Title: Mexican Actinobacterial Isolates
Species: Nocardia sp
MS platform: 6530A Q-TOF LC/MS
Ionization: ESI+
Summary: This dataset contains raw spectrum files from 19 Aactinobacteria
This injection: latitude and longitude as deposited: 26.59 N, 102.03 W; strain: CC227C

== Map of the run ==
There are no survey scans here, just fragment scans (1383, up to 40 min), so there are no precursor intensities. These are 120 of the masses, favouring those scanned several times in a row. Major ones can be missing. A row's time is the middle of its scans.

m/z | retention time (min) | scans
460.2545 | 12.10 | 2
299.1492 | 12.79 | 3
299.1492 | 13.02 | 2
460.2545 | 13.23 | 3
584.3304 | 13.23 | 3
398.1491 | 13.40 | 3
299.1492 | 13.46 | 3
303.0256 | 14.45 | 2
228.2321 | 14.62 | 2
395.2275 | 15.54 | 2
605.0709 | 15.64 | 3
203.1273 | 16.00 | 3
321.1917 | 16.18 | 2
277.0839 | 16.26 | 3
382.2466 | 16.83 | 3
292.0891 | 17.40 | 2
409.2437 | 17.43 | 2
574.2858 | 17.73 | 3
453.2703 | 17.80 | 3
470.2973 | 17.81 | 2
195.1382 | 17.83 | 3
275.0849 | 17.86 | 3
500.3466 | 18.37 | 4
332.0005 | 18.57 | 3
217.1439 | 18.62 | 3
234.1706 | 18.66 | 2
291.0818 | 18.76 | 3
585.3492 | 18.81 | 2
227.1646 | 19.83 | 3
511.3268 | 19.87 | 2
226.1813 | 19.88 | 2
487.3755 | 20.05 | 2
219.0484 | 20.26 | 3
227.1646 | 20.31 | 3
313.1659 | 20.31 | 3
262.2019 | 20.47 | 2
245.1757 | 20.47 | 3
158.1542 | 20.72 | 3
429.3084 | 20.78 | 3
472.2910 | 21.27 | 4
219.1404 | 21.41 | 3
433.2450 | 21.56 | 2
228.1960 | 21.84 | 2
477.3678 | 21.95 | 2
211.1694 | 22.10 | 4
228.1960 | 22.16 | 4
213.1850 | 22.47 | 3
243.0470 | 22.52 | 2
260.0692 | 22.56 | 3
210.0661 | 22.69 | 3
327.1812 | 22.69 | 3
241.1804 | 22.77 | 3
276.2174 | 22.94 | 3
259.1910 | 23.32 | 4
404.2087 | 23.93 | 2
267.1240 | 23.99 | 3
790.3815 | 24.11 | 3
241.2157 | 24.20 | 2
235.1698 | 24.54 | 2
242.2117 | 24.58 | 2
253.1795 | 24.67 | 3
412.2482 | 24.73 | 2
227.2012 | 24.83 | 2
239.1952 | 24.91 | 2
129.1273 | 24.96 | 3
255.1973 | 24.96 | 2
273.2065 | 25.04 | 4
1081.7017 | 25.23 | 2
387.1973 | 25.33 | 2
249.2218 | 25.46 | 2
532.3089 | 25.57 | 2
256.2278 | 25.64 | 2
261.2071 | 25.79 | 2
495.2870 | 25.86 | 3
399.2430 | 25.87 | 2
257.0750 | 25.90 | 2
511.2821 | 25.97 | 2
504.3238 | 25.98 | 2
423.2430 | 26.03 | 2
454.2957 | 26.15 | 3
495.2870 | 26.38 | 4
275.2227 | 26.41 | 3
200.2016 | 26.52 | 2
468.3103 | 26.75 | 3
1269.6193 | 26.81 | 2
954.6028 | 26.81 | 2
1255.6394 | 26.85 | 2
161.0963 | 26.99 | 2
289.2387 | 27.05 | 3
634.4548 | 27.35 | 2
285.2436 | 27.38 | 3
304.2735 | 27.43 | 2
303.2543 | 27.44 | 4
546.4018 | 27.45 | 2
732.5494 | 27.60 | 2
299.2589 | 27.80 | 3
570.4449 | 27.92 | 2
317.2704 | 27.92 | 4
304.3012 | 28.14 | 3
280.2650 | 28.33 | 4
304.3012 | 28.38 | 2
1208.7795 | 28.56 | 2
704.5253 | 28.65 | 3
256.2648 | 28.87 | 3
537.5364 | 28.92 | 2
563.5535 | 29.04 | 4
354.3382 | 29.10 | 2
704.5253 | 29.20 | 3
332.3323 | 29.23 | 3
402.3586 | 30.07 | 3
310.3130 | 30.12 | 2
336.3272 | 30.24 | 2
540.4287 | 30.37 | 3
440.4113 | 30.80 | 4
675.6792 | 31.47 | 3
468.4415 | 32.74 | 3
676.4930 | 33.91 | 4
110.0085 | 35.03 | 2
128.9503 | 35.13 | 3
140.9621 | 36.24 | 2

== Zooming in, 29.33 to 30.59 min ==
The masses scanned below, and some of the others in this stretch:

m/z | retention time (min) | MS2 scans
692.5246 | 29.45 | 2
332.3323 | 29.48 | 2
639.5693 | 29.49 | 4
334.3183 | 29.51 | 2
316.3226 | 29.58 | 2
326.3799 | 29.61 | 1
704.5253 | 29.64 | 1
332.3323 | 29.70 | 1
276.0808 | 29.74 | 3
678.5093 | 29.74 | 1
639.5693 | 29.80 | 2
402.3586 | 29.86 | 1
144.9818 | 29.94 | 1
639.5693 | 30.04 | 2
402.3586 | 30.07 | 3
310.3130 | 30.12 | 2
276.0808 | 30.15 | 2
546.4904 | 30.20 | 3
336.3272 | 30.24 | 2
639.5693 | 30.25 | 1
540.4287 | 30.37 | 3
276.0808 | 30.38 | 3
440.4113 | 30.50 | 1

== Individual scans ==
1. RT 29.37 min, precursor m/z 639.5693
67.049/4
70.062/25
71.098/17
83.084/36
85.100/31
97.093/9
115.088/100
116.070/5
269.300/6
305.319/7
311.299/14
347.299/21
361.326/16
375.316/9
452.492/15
Ion formula probably C38H75N2O5+. Confidence 0.73. Likely class: Carboxylic acids and derivatives.
Ranked candidates for C38H74N2O5 [M+H]+:
- 5-amino-2-(9-undecanoyloxydocosanoylamino)pentanoic acid, CCCCCCCCCCCCCC(CCCCCCCC(=O)NC(CCCN)C(=O)O)OC(=O)CCCCCCCCCC 0.14
- 5-amino-2-(9-decanoyloxytricosanoylamino)pentanoic acid, CCCCCCCCCCCCCCC(CCCCCCCC(=O)NC(CCCN)C(=O)O)OC(=O)CCCCCCCCC 0.09
- 5-amino-2-(7-tricosanoyloxydecanoylamino)pentanoic acid, CCCCCCCCCCCCCCCCCCCCCCC(=O)OC(CCC)CCCCCC(=O)NC(CCCN)C(=O)O 0.08
- CCCCCCCCCCCCCCC(=O)OC(CCCCCCCCC)CCCCCCCC(=O)NC(CCCN)C(=O)O 0.07
- 5-amino-2-(9-dodecanoyloxyhenicosanoylamino)pentanoic acid, CCCCCCCCCCCCC(CCCCCCCC(=O)NC(CCCN)C(=O)O)OC(=O)CCCCCCCCCCC 0.05
- not listed 0.57
Peak formulas, by exact mass:
- 83.084 C6H11+
- 85.100 C6H13+
- 115.088 C5H11N2O+
- 116.070 C5H10NO2+
- 305.319 C22H41+

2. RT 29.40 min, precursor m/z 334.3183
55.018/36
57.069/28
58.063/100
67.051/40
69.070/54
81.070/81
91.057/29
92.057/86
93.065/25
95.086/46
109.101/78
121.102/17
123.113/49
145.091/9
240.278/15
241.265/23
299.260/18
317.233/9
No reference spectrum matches. No formula scored well. By mass alone: 121.102 C9H13+, 95.086 C7H11+, 69.070 C5H9+, 57.069 C4H9+, 55.018 C3H3O+.

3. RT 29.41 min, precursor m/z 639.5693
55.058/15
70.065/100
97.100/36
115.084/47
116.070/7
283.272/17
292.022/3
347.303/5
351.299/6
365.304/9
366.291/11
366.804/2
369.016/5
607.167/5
Tentatively 5-amino-2-(7-henicosanoyloxydodecanoylamino)pentanoic acid, CCCCCCCCCCCCCCCCCCCCC(=O)OC(CCCCC)CCCCCC(=O)NC(CCCN)C(=O)O or a related isomer (C38H74N2O5, [M+H]+). Confidence 0.51. Likely class: Carboxylic acids and derivatives.
Peak formulas, by exact mass:
- 70.065 C4H8N+
- 97.100 C7H13+
- 116.070 C5H10NO2+
- 283.272 C17H35N2O+
- 347.303 C22H39N2O+
- 351.299 C21H39N2O2+

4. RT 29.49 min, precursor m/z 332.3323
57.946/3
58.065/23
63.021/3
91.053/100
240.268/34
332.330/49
Tentatively Benzyl-dimethyl-tetradecylammonium, CCCCCCCCCCCCCC[N+](C)(C)Cc1ccccc1 or a related isomer (C23H42N, [M]+). Confidence 0.70. Likely class: Benzene and substituted derivatives.
Peak formulas, by exact mass:
- 58.065 C3H8N+
- 91.053 C7H7+
- 240.268 C16H34N+ loss of C7H8
- 332.330 C23H42N+ (precursor)

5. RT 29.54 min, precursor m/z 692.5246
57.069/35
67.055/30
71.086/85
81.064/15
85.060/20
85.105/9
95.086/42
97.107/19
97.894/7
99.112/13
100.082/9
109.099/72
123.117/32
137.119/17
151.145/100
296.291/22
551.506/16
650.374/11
Ion formula C37H75NO8P+; adduct and structure open. Confidence 0.95.
Peak formulas, by exact mass:
- 57.069 C4H9+
- 67.055 C5H7+
- 71.086 C5H11+
- 95.086 C7H11+
- 123.117 C9H15+
- 296.291 C19H38NO+
- 551.506 C35H67O4+ loss of C2H8NO4P

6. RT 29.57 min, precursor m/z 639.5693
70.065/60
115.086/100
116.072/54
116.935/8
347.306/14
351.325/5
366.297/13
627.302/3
Tentatively 5-amino-2-(7-henicosanoyloxydodecanoylamino)pentanoic acid, CCCCCCCCCCCCCCCCCCCCC(=O)OC(CCCCC)CCCCCC(=O)NC(CCCN)C(=O)O or a related isomer (C38H74N2O5, [M+H]+). Confidence 0.52. Likely class: Carboxylic acids and derivatives.
Peak formulas, by exact mass:
- 70.065 C4H8N+
- 115.086 C5H11N2O+
- 116.072 C5H10NO2+
- 347.306 C22H39N2O+
- 351.325 C23H43O2+
- 366.297 C22H40NO3+

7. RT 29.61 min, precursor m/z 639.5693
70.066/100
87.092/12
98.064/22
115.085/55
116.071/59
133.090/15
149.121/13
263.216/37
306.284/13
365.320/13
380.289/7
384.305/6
Likely formula C38H74N2O5 ([M+H]+, ion C38H75N2O5+). Confidence 0.71. Likely class: Carboxylic acids and derivatives.
Ranked candidates for C38H74N2O5 [M+H]+:
- CCCCCCCCCCCCCCCC(=O)OC(CCCCCCCCCCCCCC)CC(=O)NC(CCCN)C(=O)O 0.14
- 5-amino-2-(9-decanoyloxytricosanoylamino)pentanoic acid, CCCCCCCCCCCCCCC(CCCCCCCC(=O)NC(CCCN)C(=O)O)OC(=O)CCCCCCCCC 0.07
- 5-amino-2-(7-tricosanoyloxydecanoylamino)pentanoic acid, CCCCCCCCCCCCCCCCCCCCCCC(=O)OC(CCC)CCCCCC(=O)NC(CCCN)C(=O)O 0.07
- 5-amino-2-(9-undecanoyloxydocosanoylamino)pentanoic acid, CCCCCCCCCCCCCC(CCCCCCCC(=O)NC(CCCN)C(=O)O)OC(=O)CCCCCCCCCC 0.05
- 5-amino-2-(9-tridecanoyloxyicosanoylamino)pentanoic acid, CCCCCCCCCCCCC(=O)OC(CCCCCCCCCCC)CCCCCCCC(=O)NC(CCCN)C(=O)O 0.05
- not listed 0.62
Peak formulas, by exact mass:
- 70.066 C4H8N+
- 87.092 C4H11N2+
- 115.085 C5H11N2O+
- 116.071 C5H10NO2+

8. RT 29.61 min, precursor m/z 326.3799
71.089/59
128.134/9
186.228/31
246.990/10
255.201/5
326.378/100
Ion formula probably C22H48N+.

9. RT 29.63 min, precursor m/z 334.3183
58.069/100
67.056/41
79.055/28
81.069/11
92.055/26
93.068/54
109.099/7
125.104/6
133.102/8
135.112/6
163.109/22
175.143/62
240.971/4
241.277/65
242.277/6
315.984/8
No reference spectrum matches. No formula scored well. By mass alone: 79.055 C6H7+, 67.056 C5H7+.

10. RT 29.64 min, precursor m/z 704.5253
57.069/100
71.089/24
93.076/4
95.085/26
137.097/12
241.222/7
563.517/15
Ion formula C38H75NO8P+; adduct and structure open. Confidence 0.96. Likely class: Glycerophospholipids. This scan alone may not settle the call.
Peak formulas, by exact mass:
- 57.069 C4H9+
- 95.085 C7H11+
- 137.097 C9H13O+
- 563.517 C33H72O4P+ loss of C5H3NO4

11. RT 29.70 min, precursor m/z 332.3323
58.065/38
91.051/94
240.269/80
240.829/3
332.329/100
Tentatively Benzyl-dimethyl-tetradecylammonium, CCCCCCCCCCCCCC[N+](C)(C)Cc1ccccc1 or a related isomer (C23H42N, [M]+). Confidence 0.70. Likely class: Benzene and substituted derivatives.
Peak formulas, by exact mass:
- 58.065 C3H8N+
- 240.269 C16H34N+ loss of C7H8
- 332.329 C23H42N+ (precursor)

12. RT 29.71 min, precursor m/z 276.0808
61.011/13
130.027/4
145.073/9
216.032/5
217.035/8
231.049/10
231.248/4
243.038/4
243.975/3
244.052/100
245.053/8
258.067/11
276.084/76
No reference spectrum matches. Formula candidates: C13H14N3O2S+, score 0.64. The first would be C13H13N3O2S as [M+H]+. Under C13H14N3O2S+: peaks explained: 258.067 C13H12N3OS+, 244.052 C12H10N3OS+, 61.011 C2H5S+. Losses from the precursor: CH4O to 244.052.

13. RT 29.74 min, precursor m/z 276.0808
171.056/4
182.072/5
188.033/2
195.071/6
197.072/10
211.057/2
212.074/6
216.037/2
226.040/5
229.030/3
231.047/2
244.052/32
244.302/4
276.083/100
[M+H]+ of C13H13N3O2S, probably Collismycin A, COc1cc(-c2ccccn2)nc(C=NO)c1SC. Confidence 0.82.
Ranked candidates for C13H13N3O2S [M+H]+:
- Collismycin A, COc1cc(-c2ccccn2)nc(C=NO)c1SC 0.82
- not listed 0.18
Peak formulas, by exact mass:
- 171.056 C10H7N2O+ loss of C3H7NOS
- 182.072 C11H8N3+ loss of C2H6O2S
- 226.040 C12H8N3S+
- 244.052 C12H10N3OS+ loss of CH4O

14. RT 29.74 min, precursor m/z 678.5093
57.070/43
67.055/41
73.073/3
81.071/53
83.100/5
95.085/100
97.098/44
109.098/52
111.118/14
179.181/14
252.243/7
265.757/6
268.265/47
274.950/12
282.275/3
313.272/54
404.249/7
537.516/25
Ion formula C36H73NO8P+; adduct and structure open. Confidence 1.00. Likely class: Glycerophospholipids.
Peak formulas, by exact mass:
- 57.070 C4H9+
- 67.055 C5H7+
- 81.071 C6H9+
- 95.085 C7H11+
- 111.118 C8H15+
- 268.265 C17H34NO+
- 313.272 C19H37O3+

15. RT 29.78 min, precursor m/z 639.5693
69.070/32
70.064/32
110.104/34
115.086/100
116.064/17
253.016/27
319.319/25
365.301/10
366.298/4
Ion formula probably C38H75N2O5+. Confidence 0.52.
Ranked candidates for C38H74N2O5 [M+H]+:
- 5-amino-2-(7-tricosanoyloxydecanoylamino)pentanoic acid, CCCCCCCCCCCCCCCCCCCCCCC(=O)OC(CCC)CCCCCC(=O)NC(CCCN)C(=O)O 0.14
- 5-amino-2-(9-decanoyloxytricosanoylamino)pentanoic acid, CCCCCCCCCCCCCCC(CCCCCCCC(=O)NC(CCCN)C(=O)O)OC(=O)CCCCCCCCC 0.05
- 5-amino-2-(9-undecanoyloxydocosanoylamino)pentanoic acid, CCCCCCCCCCCCCC(CCCCCCCC(=O)NC(CCCN)C(=O)O)OC(=O)CCCCCCCCCC 0.04
- 5-amino-2-(9-dodecanoyloxyhenicosanoylamino)pentanoic acid, CCCCCCCCCCCCC(CCCCCCCC(=O)NC(CCCN)C(=O)O)OC(=O)CCCCCCCCCCC 0.04
- CCCCCCCCCCCCCC(=O)OC(CCCCCCCCCC)CCCCCCCC(=O)NC(CCCN)C(=O)O 0.03
- not listed 0.70
Peak formulas, by exact mass:
- 69.070 C5H9+
- 70.064 C4H8N+
- 115.086 C5H11N2O+

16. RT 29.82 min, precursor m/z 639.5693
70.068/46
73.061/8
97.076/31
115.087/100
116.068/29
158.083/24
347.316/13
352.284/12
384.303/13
Tentatively 5-amino-2-(7-henicosanoyloxydodecanoylamino)pentanoic acid, CCCCCCCCCCCCCCCCCCCCC(=O)OC(CCCCC)CCCCCC(=O)NC(CCCN)C(=O)O or a related isomer (C38H74N2O5, [M+H]+). Confidence 0.52. Likely class: Carboxylic acids and derivatives.
Peak formulas, by exact mass:
- 97.076 C5H9N2+
- 115.087 C5H11N2O+
- 347.316 C20H43O4+
- 352.284 C21H38NO3+

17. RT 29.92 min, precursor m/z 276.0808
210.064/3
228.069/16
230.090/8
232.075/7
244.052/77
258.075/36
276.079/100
[M+H]+ of C13H13N3O2S, probably Collismycin A, COc1cc(-c2ccccn2)nc(C=NO)c1SC. Confidence 0.84.
Ranked candidates for C13H13N3O2S [M+H]+:
- Collismycin A, COc1cc(-c2ccccn2)nc(C=NO)c1SC 0.84
- not listed 0.16
Peak formulas, by exact mass:
- 230.090 C12H12N3O2+ loss of CH2S
- 244.052 C12H10N3OS+ loss of CH4O
- 276.079 C13H14N3O2S+ (precursor)

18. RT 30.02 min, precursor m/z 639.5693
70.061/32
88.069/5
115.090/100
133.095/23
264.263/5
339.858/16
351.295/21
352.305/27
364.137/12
Ion formula C38H75N2O5+; adduct and structure open. This scan alone may not settle the call. Much of the strong signal is not assigned to this ion.

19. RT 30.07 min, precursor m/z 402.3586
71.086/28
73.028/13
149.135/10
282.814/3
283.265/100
Ion formula C23H48NO4+; adduct and structure open. This scan alone may not settle the call. Confidence 0.91.
Peak formulas, by exact mass:
- 71.086 C5H11+
- 73.028 C3H5O2+
- 283.265 C18H35O2+ loss of C5H13NO2

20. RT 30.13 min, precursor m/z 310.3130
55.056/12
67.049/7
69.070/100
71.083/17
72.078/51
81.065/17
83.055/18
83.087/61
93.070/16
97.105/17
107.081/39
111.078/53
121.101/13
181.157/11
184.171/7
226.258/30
Ion formula probably C20H40NO+. Much of the strong signal is not assigned to this ion.

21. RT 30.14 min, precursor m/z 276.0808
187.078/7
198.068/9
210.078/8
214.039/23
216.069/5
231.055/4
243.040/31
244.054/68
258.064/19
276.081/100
Tentatively Collismycin A, COc1cc(-c2ccccn2)nc(C=NO)c1SC (C13H13N3O2S, [M+H]+).

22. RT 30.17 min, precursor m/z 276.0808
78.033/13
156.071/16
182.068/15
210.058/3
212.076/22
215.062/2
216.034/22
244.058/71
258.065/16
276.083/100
Ion formula C13H14N3O2S+; adduct and structure open. This scan alone may not settle the call.

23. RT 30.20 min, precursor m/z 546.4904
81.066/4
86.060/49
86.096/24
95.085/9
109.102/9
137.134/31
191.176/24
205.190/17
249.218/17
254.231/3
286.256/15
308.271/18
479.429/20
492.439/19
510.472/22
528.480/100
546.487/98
Ion formula probably C35H64NO3+. Confidence 0.64.
Peak formulas, by exact mass:
- 86.060 C4H8NO+
- 86.096 C5H12N+
- 95.085 C7H11+
- 109.102 C8H13+
- 137.134 C10H17+
- 286.256 C20H32N+
- 479.429 C34H55O+
- 492.439 C31H58NO3+ loss of C4H6
- 510.472 C35H60NO+ loss of 2 H2O
- 528.480 C35H62NO2+ loss of H2O
- 546.487 C35H64NO3+ (precursor)

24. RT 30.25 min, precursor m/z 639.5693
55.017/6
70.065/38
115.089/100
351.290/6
Ion formula probably C38H75N2O5+. Much of the strong signal is not assigned to this ion.

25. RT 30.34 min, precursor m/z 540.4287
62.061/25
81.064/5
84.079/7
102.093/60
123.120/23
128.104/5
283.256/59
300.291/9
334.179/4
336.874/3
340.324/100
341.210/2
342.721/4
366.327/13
Likely formula C31H57NO6 ([M+H]+, ion C31H58NO6+). Confidence 0.76. Likely class: Fatty Acyls. This scan alone may not settle the call.
Ranked candidates for C31H57NO6 [M+H]+:
- CCCCCCCCCCCCCCCC(=O)OCCN1C(C)(C)CC(OC(=O)CCC(=O)O)CC1(C)C (in silico) 0.18
- not listed 0.82
Peak formulas, by exact mass:
- 62.061 C2H8NO+
- 102.093 C5H12NO+
- 300.291 C18H38NO2+
- 340.324 C21H42NO2+

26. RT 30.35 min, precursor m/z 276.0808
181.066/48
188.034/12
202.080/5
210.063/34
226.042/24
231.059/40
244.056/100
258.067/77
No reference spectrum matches. Formula candidates: C13H14N3O2S+, score 0.85. The first would be C13H13N3O2S as [M+H]+. Under C13H14N3O2S+: peaks explained: 258.067 C13H12N3OS+, 244.056 C12H10N3OS+, 231.059 C12H11N2OS+, 226.042 C12H8N3S+, 210.063 C12H8N3O+. Losses from the precursor: CH4O to 244.056, CH3NO to 231.059.

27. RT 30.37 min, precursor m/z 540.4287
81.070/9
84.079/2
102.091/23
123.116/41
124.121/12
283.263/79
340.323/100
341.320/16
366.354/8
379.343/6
Likely formula C31H57NO6 ([M+H]+, ion C31H58NO6+). Confidence 0.79. Likely class: Fatty Acyls.
Ranked candidates for C31H57NO6 [M+H]+:
- CCCCCCCCCCCCCCCC(=O)OCCN1C(C)(C)CC(OC(=O)CCC(=O)O)CC1(C)C (in silico) 0.23
- not listed 0.77
Peak formulas, by exact mass:
- 81.070 C6H9+
- 102.091 C5H12NO+
- 123.116 C9H15+
- 283.263 C18H35O2+
- 340.323 C21H42NO2+

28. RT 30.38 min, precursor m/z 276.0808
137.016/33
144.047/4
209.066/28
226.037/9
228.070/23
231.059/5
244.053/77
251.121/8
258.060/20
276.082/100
Tentatively Collismycin A, COc1cc(-c2ccccn2)nc(C=NO)c1SC (C13H13N3O2S, [M+H]+). Confidence 0.66. Likely class: Pyridines and derivatives. This scan alone may not settle the call.
Ranked candidates for C13H13N3O2S [M+H]+:
- Collismycin A, COc1cc(-c2ccccn2)nc(C=NO)c1SC 0.66
- not listed 0.34
Peak formulas, by exact mass:
- 137.016 C6H5N2S+ loss of C7H9NO2
- 144.047 C6H10NOS+ loss of C7H4N2O
- 231.059 C12H11N2OS+ loss of CH3NO
- 244.053 C12H10N3OS+ loss of CH4O
- 276.082 C13H14N3O2S+ (precursor)

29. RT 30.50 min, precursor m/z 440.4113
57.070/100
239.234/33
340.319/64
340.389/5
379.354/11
Ion formula probably C27H54NO3+. Confidence 0.78.
Ranked candidates for C27H53NO3 [M+H]+:
- CCCCC(CC)CN(CC(CC)CCCC)C(=O)C(C)OC(=O)C(CC)CCCC 0.28
- not listed 0.72
Peak formulas, by exact mass:
- 57.070 C4H9+
- 239.234 C16H31O+
- 340.319 C21H42NO2+ loss of C6H12O
- 379.354 C25H47O2+ loss of C2H7NO

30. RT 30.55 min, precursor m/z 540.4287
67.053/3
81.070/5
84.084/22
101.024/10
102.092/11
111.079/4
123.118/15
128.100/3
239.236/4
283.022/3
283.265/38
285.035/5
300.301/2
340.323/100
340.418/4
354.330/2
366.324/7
Likely formula C31H57NO6 ([M+H]+, ion C31H58NO6+). Confidence 0.93. Likely class: Fatty Acyls.
Ranked candidates for C31H57NO6 [M+H]+:
- CCCCCCCCCCCCCCCC(=O)OCCN1C(C)(C)CC(OC(=O)CCC(=O)O)CC1(C)C (in silico) 0.23
- not listed 0.77
Peak formulas, by exact mass:
- 81.070 C6H9+
- 101.024 C4H5O3+
- 102.092 C5H12NO+
- 111.079 C7H11O+
- 123.118 C9H15+
- 239.236 C16H31O+
- 283.265 C18H35O2+
- 340.323 C21H42NO2+

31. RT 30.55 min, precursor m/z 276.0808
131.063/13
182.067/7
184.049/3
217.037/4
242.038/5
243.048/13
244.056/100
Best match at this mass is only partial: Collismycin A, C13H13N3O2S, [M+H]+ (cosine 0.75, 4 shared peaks). No formula scored well.

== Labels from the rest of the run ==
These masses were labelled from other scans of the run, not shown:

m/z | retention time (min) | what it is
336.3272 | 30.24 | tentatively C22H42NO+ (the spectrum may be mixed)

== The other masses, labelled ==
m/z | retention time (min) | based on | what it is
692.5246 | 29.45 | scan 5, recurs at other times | C37H75NO8P+ (perhaps background, or a peak's tail)
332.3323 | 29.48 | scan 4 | tentatively Benzyl-dimethyl-tetradecylammonium or an isomer, C23H42N [M]+, usually a lab contaminant
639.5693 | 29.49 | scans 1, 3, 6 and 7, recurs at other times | tentatively 5-amino-2-(7-henicosanoyloxydodecanoylamino)pentanoic acid or an isomer, C38H74N2O5 [M+H]+ (perhaps background, or a peak's tail)
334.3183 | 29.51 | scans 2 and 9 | unassigned
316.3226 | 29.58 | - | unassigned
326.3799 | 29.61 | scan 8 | tentatively C22H48N+
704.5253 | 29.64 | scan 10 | probably C38H75NO8P+
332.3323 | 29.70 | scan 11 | tentatively Benzyl-dimethyl-tetradecylammonium or an isomer, C23H42N [M]+, usually a lab contaminant
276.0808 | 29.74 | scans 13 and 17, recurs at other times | likely Collismycin A, C13H13N3O2S [M+H]+ (perhaps background, or a peak's tail)
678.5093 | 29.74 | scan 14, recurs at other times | C36H73NO8P+ (perhaps background, or a peak's tail)
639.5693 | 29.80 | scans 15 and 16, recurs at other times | tentatively 5-amino-2-(7-henicosanoyloxydodecanoylamino)pentanoic acid or an isomer, C38H74N2O5 [M+H]+ (perhaps background, or a peak's tail)
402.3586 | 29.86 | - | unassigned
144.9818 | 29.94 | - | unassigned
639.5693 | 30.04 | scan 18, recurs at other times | probably C38H75N2O5+ (the spectrum may be mixed) (perhaps background, or a peak's tail)
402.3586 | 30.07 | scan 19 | probably C23H48NO4+
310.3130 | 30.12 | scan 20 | tentatively C20H40NO+ (the spectrum may be mixed)
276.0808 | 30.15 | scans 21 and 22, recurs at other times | tentatively Collismycin A, C13H13N3O2S [M+H]+ (perhaps background, or a peak's tail)
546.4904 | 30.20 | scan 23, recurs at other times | tentatively C35H64NO3+ (perhaps background, or a peak's tail)
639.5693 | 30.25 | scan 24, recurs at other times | tentatively C38H75N2O5+ (the spectrum may be mixed) (perhaps background, or a peak's tail)
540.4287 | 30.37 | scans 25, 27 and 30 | probably C31H57NO6 [M+H]+
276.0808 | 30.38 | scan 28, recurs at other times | tentatively Collismycin A, C13H13N3O2S [M+H]+ (perhaps background, or a peak's tail)
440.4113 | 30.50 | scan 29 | tentatively C27H54NO3+